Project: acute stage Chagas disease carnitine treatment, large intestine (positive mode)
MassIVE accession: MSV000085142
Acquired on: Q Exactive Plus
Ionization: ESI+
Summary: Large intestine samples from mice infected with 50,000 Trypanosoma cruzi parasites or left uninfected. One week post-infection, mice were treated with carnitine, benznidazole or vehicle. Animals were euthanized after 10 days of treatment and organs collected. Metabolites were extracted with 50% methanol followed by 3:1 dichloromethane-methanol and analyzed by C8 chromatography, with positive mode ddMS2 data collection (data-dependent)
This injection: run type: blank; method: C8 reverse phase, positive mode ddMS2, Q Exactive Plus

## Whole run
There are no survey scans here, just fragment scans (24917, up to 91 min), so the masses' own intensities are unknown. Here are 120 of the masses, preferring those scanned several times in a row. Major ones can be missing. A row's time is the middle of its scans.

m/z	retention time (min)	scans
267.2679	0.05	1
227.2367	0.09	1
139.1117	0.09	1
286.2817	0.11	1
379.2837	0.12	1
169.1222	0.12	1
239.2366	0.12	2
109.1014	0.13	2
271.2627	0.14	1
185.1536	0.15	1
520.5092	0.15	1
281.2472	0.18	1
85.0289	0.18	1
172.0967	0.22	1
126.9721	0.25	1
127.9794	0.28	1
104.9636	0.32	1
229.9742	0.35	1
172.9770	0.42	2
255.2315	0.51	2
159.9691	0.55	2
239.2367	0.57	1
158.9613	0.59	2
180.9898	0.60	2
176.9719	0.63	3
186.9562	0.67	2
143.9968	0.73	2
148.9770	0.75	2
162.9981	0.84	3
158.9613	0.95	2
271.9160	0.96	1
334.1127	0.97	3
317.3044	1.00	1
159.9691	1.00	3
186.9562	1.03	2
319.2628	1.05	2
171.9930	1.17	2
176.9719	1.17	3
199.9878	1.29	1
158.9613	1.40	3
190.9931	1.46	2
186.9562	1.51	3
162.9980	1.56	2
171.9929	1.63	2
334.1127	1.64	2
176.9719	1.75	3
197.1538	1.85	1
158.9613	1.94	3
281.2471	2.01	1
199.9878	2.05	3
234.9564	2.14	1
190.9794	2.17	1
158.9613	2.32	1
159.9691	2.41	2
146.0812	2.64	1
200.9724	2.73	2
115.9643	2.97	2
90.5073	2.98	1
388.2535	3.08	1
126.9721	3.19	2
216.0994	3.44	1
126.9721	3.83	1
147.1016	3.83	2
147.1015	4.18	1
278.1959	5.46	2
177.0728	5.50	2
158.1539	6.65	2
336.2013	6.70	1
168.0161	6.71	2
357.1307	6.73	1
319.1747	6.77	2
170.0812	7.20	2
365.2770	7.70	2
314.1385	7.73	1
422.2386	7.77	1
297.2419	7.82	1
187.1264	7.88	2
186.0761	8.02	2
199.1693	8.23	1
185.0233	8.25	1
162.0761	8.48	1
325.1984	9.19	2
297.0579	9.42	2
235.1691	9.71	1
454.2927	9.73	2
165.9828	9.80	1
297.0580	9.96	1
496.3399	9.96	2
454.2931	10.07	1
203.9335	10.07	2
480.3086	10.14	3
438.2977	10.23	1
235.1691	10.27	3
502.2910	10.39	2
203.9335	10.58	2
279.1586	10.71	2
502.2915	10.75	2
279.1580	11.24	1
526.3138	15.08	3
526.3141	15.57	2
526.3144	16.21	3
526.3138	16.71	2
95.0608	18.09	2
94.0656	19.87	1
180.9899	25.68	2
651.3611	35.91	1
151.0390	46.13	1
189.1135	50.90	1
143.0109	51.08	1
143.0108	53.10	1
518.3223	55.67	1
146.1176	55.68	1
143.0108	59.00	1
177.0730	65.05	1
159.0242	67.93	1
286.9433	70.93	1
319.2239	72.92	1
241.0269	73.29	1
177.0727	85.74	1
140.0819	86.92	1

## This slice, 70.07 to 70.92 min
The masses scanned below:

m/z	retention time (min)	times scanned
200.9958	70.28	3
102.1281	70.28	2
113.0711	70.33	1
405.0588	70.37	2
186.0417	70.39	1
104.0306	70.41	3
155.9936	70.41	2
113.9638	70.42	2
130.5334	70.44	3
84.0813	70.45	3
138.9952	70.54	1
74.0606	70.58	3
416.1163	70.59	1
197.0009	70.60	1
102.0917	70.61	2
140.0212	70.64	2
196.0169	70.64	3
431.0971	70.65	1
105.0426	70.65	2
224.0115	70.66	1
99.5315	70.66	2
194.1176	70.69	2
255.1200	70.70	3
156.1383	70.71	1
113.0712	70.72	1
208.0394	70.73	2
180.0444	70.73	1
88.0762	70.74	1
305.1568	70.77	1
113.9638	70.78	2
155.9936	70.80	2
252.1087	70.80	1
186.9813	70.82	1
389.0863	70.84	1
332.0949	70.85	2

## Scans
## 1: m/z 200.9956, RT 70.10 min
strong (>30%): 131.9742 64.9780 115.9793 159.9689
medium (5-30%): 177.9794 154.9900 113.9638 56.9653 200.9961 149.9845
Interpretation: Reads as inorganic or metal-containing ion. Estimated probability 0.80.

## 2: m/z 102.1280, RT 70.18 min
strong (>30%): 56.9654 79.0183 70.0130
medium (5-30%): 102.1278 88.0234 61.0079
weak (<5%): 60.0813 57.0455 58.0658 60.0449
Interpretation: Tentative composition C6H16N+. The call may need more than this one scan. Some main peaks are unassigned, so the spectrum may be mixed.

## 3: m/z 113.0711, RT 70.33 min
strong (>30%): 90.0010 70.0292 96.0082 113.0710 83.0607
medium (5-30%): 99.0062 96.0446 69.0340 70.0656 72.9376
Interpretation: Tentative composition C5H9N2O+. Estimated probability 0.66.
Peak formulas, by exact mass:
- 69.0340 C4H5O+
- 70.0292 C3H4NO+
- 70.0656 C4H8N+
- 83.0607 C4H7N2+
- 96.0446 C5H6NO+
- 113.0710 C5H9N2O+ precursor

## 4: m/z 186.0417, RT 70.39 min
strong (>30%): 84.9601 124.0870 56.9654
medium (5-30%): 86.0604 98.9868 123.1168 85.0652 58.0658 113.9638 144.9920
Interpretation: No confident match or formula.

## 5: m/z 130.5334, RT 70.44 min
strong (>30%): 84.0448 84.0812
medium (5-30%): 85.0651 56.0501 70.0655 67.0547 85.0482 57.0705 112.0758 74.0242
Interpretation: Unassigned.

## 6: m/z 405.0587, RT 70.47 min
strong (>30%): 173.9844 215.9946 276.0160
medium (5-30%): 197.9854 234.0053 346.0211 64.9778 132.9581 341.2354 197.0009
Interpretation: Mass differences fit C5H7NO3 to 276.0160.

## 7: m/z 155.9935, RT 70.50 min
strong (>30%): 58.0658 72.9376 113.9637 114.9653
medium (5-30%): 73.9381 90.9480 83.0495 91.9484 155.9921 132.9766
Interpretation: Unassigned.

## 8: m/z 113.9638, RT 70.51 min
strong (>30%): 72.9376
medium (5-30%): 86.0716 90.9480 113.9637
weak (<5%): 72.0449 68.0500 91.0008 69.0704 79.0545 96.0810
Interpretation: Probably not a sample metabolite as such: iron adduct ion, FeC2H4NO+. Estimated probability 0.97.

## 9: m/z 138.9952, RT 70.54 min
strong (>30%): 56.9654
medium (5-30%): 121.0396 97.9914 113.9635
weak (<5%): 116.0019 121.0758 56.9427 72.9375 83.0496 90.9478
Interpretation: Reads as inorganic or metal-containing ion. Estimated probability 0.80.

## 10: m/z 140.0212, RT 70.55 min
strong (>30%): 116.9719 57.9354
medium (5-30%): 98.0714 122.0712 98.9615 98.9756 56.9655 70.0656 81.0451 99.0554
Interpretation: No confident match or formula.

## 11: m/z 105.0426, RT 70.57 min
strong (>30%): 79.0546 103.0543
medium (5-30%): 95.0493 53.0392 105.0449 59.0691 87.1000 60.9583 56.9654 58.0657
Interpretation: No annotation.

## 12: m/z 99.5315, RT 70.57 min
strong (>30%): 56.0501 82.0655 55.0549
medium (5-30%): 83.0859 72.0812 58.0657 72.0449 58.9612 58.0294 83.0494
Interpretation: No annotation.

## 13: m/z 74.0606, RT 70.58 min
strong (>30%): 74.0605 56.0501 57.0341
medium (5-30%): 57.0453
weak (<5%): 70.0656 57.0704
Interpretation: Tentative composition C3H8NO+. Estimated probability 0.89.
Peak formulas, by exact mass:
- 56.0501 C3H6N+
- 57.0341 C3H5O+
- 74.0605 C3H8NO+ precursor
Chance of each structure for C3H7NO [M+H]+:
- 0.15 2-aminoprop-2-en-1-ol, C=C(N)CO
- 0.11 N-Methylacetamide, CNC(C)=O
- 0.09 Propanamide, CCC(N)=O
- 0.08 3-aminoprop-2-en-1-ol, NC=CCO
- 0.07 Aminoacetone, CC(=O)CN
- 0.50 not listed

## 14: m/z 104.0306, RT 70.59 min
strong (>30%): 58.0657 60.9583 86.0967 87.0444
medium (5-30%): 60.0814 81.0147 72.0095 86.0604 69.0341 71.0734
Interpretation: Not annotated.

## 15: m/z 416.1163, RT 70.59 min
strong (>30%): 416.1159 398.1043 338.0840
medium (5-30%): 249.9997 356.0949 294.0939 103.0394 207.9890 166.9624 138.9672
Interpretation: Ion C15H23NNaO11+, likely [M+Na]+ of C15H23NO11; structure open.

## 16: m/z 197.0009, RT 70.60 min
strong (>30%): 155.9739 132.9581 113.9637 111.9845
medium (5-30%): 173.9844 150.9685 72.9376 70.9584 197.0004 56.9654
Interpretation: Reads as inorganic or metal-containing ion. Estimated probability 0.80.

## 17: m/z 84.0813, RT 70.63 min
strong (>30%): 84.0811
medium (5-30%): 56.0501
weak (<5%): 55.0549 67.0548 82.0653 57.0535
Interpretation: Mass differences fit C2H4 to 56.0501. Fragments with one fitting formula: 67.0548 C5H7+.

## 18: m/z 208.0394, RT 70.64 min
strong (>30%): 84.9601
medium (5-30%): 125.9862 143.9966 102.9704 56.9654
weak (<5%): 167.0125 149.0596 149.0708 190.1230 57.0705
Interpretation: Reads as inorganic or metal-containing ion. Estimated probability 0.80.

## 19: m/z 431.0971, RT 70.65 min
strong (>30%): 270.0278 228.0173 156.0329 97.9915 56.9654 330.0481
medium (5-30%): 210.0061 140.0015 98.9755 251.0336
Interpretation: Probably not a sample metabolite as such: calcium adduct ion, CaC15H23N2O10+. Estimated probability 0.52.

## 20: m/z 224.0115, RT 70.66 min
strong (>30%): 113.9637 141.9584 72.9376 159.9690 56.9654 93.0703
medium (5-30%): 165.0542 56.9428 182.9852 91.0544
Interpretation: Probably not a sample metabolite as such: iron adduct ion, FeC7H10N3O2+. Estimated probability 0.94.

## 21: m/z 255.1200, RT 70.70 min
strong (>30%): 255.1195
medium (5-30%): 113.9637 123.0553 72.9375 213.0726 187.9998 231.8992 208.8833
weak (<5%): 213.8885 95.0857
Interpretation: Mass differences fit C3H6 to 213.0726. Fragments with one fitting formula: 123.0553 C6H7N2O+, 95.0857 C7H11+.

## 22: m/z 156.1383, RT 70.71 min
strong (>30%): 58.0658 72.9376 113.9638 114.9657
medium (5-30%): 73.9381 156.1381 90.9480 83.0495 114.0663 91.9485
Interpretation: Likely Triacetonamine, CC1(C)CC(=O)CC(C)(C)N1 (C9H17NO, [M+H]+). Some main peaks are unassigned, so the spectrum may be mixed.

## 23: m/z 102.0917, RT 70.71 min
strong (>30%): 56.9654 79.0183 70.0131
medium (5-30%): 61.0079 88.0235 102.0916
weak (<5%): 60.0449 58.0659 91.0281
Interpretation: Tentative composition C5H12NO+. Another ion of the same compound would help confirm this. Some main peaks are unassigned, so the spectrum may be mixed.

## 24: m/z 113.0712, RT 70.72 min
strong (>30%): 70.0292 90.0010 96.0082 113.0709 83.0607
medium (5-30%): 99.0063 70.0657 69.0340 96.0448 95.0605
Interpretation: Tentative composition C5H9N2O+. Estimated probability 0.66.
Peak formulas, by exact mass:
- 69.0340 C4H5O+
- 70.0292 C3H4NO+
- 70.0657 C4H8N+
- 83.0607 C4H7N2+
- 95.0605 C5H7N2+
- 96.0448 C5H6NO+
- 113.0709 C5H9N2O+ precursor

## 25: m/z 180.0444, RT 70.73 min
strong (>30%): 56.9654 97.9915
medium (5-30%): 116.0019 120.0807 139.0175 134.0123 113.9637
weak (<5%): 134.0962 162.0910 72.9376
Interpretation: Probably not a sample metabolite as such: calcium adduct ion, CaC6H10N3O+. Estimated probability 0.77.

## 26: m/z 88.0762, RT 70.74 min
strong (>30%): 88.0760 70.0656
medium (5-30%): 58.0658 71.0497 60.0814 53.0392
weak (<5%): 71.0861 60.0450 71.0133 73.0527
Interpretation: Ion C4H10NO+, likely [M+H]+ of C4H9NO; structure open. Estimated probability 0.82.
Peak formulas, by exact mass:
- 53.0392 C4H5+
- 58.0658 C3H8N+
- 60.0450 C2H6NO+
- 60.0814 C3H10N+
- 70.0656 C4H8N+
- 71.0497 C4H7O+
- 88.0760 C4H10NO+ precursor
Chance of each structure for C4H9NO [M+H]+:
- 0.07 2-methylazetidin-2-ol, CC1(O)CCN1
- 0.05 3-aminobut-3-en-2-ol, C=C(N)C(C)O
- 0.03 1-imino-2-methylpropan-2-ol, CC(C)(O)C=N
- 0.85 not listed

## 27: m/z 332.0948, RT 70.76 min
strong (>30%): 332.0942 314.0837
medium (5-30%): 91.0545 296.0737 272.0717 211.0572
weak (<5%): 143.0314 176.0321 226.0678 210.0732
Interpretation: [M+Na]+ of C11H19NO9; a weak lead is CC(=O)NC1CC(O)(C(=O)O)OC(C(O)C(O)CO)C1O or something close to it. Estimated probability 0.52. Likely class: Organooxygen compounds.
Peak formulas, by exact mass:
- 91.0545 C7H7+
- 143.0314 C4H8NaO4+
- 211.0572 C8H12NaO5+
- 226.0678 C8H13NNaO5+
- 314.0837 C11H17NNaO8+
- 332.0942 C11H19NNaO9+ precursor

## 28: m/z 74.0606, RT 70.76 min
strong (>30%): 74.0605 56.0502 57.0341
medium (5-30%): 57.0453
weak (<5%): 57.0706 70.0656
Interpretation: Tentative composition C3H8NO+. Estimated probability 0.89.
Peak formulas, by exact mass:
- 56.0502 C3H6N+
- 57.0341 C3H5O+
- 74.0605 C3H8NO+ precursor
Chance of each structure for C3H7NO [M+H]+:
- 0.15 2-aminoprop-2-en-1-ol, C=C(N)CO
- 0.11 N-Methylacetamide, CNC(C)=O
- 0.09 Propanamide, CCC(N)=O
- 0.08 3-aminoprop-2-en-1-ol, NC=CCO
- 0.07 Aminoacetone, CC(=O)CN
- 0.50 not listed

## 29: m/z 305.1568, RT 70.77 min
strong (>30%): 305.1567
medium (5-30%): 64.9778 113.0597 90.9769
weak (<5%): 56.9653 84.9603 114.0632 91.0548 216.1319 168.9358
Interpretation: Tentative composition C12H26NaO7+. The call may need more than this one scan.

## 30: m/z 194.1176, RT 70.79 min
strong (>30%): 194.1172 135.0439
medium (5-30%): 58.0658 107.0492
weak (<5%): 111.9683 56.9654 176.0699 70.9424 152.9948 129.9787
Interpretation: Tentatively (4-carboxyphenyl)methyl-trimethylazanium, C[N+](C)(C)Cc1ccc(C(=O)O)cc1 (C11H16NO2, [M]+). Estimated probability 0.58.
Peak formulas, by exact mass:
- 58.0658 C3H8N+
- 107.0492 C7H7O+
- 135.0439 C8H7O2+
- 194.1172 C11H16NO2+ precursor
Chance of each structure for C11H16NO2 [M]+:
- 0.58 (4-carboxyphenyl)methyl-trimethylazanium, C[N+](C)(C)Cc1ccc(C(=O)O)cc1
- 0.06 (3-carboxyphenyl)methyl-trimethylazanium, C[N+](C)(C)Cc1cccc(C(=O)O)c1
- 0.36 not listed

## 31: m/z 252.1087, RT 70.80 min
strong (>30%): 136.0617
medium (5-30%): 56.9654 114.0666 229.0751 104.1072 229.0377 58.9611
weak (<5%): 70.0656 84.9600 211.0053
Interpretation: Ion C10H14N5O3+, likely [M+H]+ of C10H13N5O3; structure open. Estimated probability 0.70.
Peak formulas, by exact mass:
- 70.0656 C4H8N+
- 114.0666 C4H8N3O+
- 136.0617 C5H6N5+
Chance of each structure for C10H13N5O3 [M+H]+:
- 0.10 5'-deoxyadenosine, CC1OC(n2cnc3c(N)ncnc32)C(O)C1O
- 0.07 cordycepin, Nc1ncnc2c1ncn2C1OC(CO)CC1O
- 0.83 not listed

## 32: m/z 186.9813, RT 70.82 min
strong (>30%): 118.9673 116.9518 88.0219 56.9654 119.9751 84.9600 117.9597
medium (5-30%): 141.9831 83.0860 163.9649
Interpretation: Reads as inorganic or metal-containing ion. Estimated probability 0.80.

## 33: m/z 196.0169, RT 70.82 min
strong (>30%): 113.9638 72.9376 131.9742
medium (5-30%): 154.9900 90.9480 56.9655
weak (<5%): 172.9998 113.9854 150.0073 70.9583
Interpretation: Reads as inorganic or metal-containing ion. Estimated probability 0.80.

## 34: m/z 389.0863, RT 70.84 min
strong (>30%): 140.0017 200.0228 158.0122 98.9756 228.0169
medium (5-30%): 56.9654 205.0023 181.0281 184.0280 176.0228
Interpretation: Probably not a sample metabolite as such: calcium adduct ion, CaC13H21N2O9+. Estimated probability 0.54.

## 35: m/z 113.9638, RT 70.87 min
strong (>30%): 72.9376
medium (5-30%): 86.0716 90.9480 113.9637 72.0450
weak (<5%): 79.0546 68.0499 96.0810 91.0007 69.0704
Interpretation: Probably not a sample metabolite as such: iron adduct ion, FeC2H4NO+. Estimated probability 0.97.

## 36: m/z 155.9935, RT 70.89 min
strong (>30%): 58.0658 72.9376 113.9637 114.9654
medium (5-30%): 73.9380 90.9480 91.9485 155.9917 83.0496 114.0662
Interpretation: Reads as inorganic or metal-containing ion. Estimated probability 0.80.

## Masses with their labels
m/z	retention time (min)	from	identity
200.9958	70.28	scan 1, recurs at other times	probably an inorganic or metal-containing ion (perhaps background, or a peak's tail)
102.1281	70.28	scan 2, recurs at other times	tentatively C6H16N+ (the spectrum may be mixed) (perhaps background, or a peak's tail)
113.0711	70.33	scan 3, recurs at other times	tentatively C5H9N2O+ (perhaps background, or a peak's tail)
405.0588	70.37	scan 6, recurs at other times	not assigned (perhaps background, or a peak's tail)
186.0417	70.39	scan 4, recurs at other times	not assigned (perhaps background, or a peak's tail)
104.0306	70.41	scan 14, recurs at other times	not assigned (perhaps background, or a peak's tail)
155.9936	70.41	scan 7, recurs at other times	not assigned (perhaps background, or a peak's tail)
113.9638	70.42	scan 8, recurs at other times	probably an iron adduct ion (perhaps background, or a peak's tail)
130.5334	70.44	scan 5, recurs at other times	not assigned (perhaps background, or a peak's tail)
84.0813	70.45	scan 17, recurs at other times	not assigned (perhaps background, or a peak's tail)
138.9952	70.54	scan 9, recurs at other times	probably an inorganic or metal-containing ion (perhaps background, or a peak's tail)
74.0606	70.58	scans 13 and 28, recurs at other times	tentatively C3H8NO+ (perhaps background, or a peak's tail)
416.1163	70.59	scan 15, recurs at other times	probably C15H23NO11 [M+Na]+ (perhaps background, or a peak's tail)
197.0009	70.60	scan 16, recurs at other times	probably an inorganic or metal-containing ion (perhaps background, or a peak's tail)
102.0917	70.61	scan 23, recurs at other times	tentatively C5H12NO+ (the spectrum may be mixed) (perhaps background, or a peak's tail)
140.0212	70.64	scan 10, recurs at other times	not assigned (perhaps background, or a peak's tail)
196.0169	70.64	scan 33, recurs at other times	probably an inorganic or metal-containing ion (perhaps background, or a peak's tail)
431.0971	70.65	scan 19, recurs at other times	probably a calcium adduct ion (perhaps background, or a peak's tail)
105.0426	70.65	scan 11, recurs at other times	not assigned (perhaps background, or a peak's tail)
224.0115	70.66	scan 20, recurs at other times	probably an iron adduct ion (perhaps background, or a peak's tail)
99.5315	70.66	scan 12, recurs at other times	not assigned (perhaps background, or a peak's tail)
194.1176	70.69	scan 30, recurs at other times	tentatively (4-carboxyphenyl)methyl-trimethylazanium, C11H16NO2 [M]+, usually a lab contaminant (perhaps background, or a peak's tail)
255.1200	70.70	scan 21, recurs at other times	not assigned (perhaps background, or a peak's tail)
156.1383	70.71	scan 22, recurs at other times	likely Triacetonamine, C9H17NO [M+H]+ (the spectrum may be mixed), usually a lab contaminant (perhaps background, or a peak's tail)
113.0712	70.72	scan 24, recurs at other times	tentatively C5H9N2O+ (perhaps background, or a peak's tail)
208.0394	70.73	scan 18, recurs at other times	probably an inorganic or metal-containing ion (perhaps background, or a peak's tail)
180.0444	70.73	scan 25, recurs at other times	probably a calcium adduct ion (perhaps background, or a peak's tail)
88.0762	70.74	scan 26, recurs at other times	probably C4H9NO [M+H]+ (perhaps background, or a peak's tail)
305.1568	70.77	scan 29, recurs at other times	tentatively C12H26NaO7+ (perhaps background, or a peak's tail)
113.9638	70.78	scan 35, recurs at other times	probably an iron adduct ion (perhaps background, or a peak's tail)
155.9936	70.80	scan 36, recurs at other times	probably an inorganic or metal-containing ion (perhaps background, or a peak's tail)
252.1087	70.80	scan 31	probably C10H13N5O3 [M+H]+
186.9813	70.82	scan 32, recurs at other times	probably an inorganic or metal-containing ion (perhaps background, or a peak's tail)
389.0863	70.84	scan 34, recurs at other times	probably a calcium adduct ion (perhaps background, or a peak's tail)
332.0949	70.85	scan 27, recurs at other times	tentatively CC(=O)NC1CC(O)(C(=O)O)OC(C(O)C(O)CO)C1O or an isomer, C11H19NO9 [M+Na]+ (perhaps background, or a peak's tail)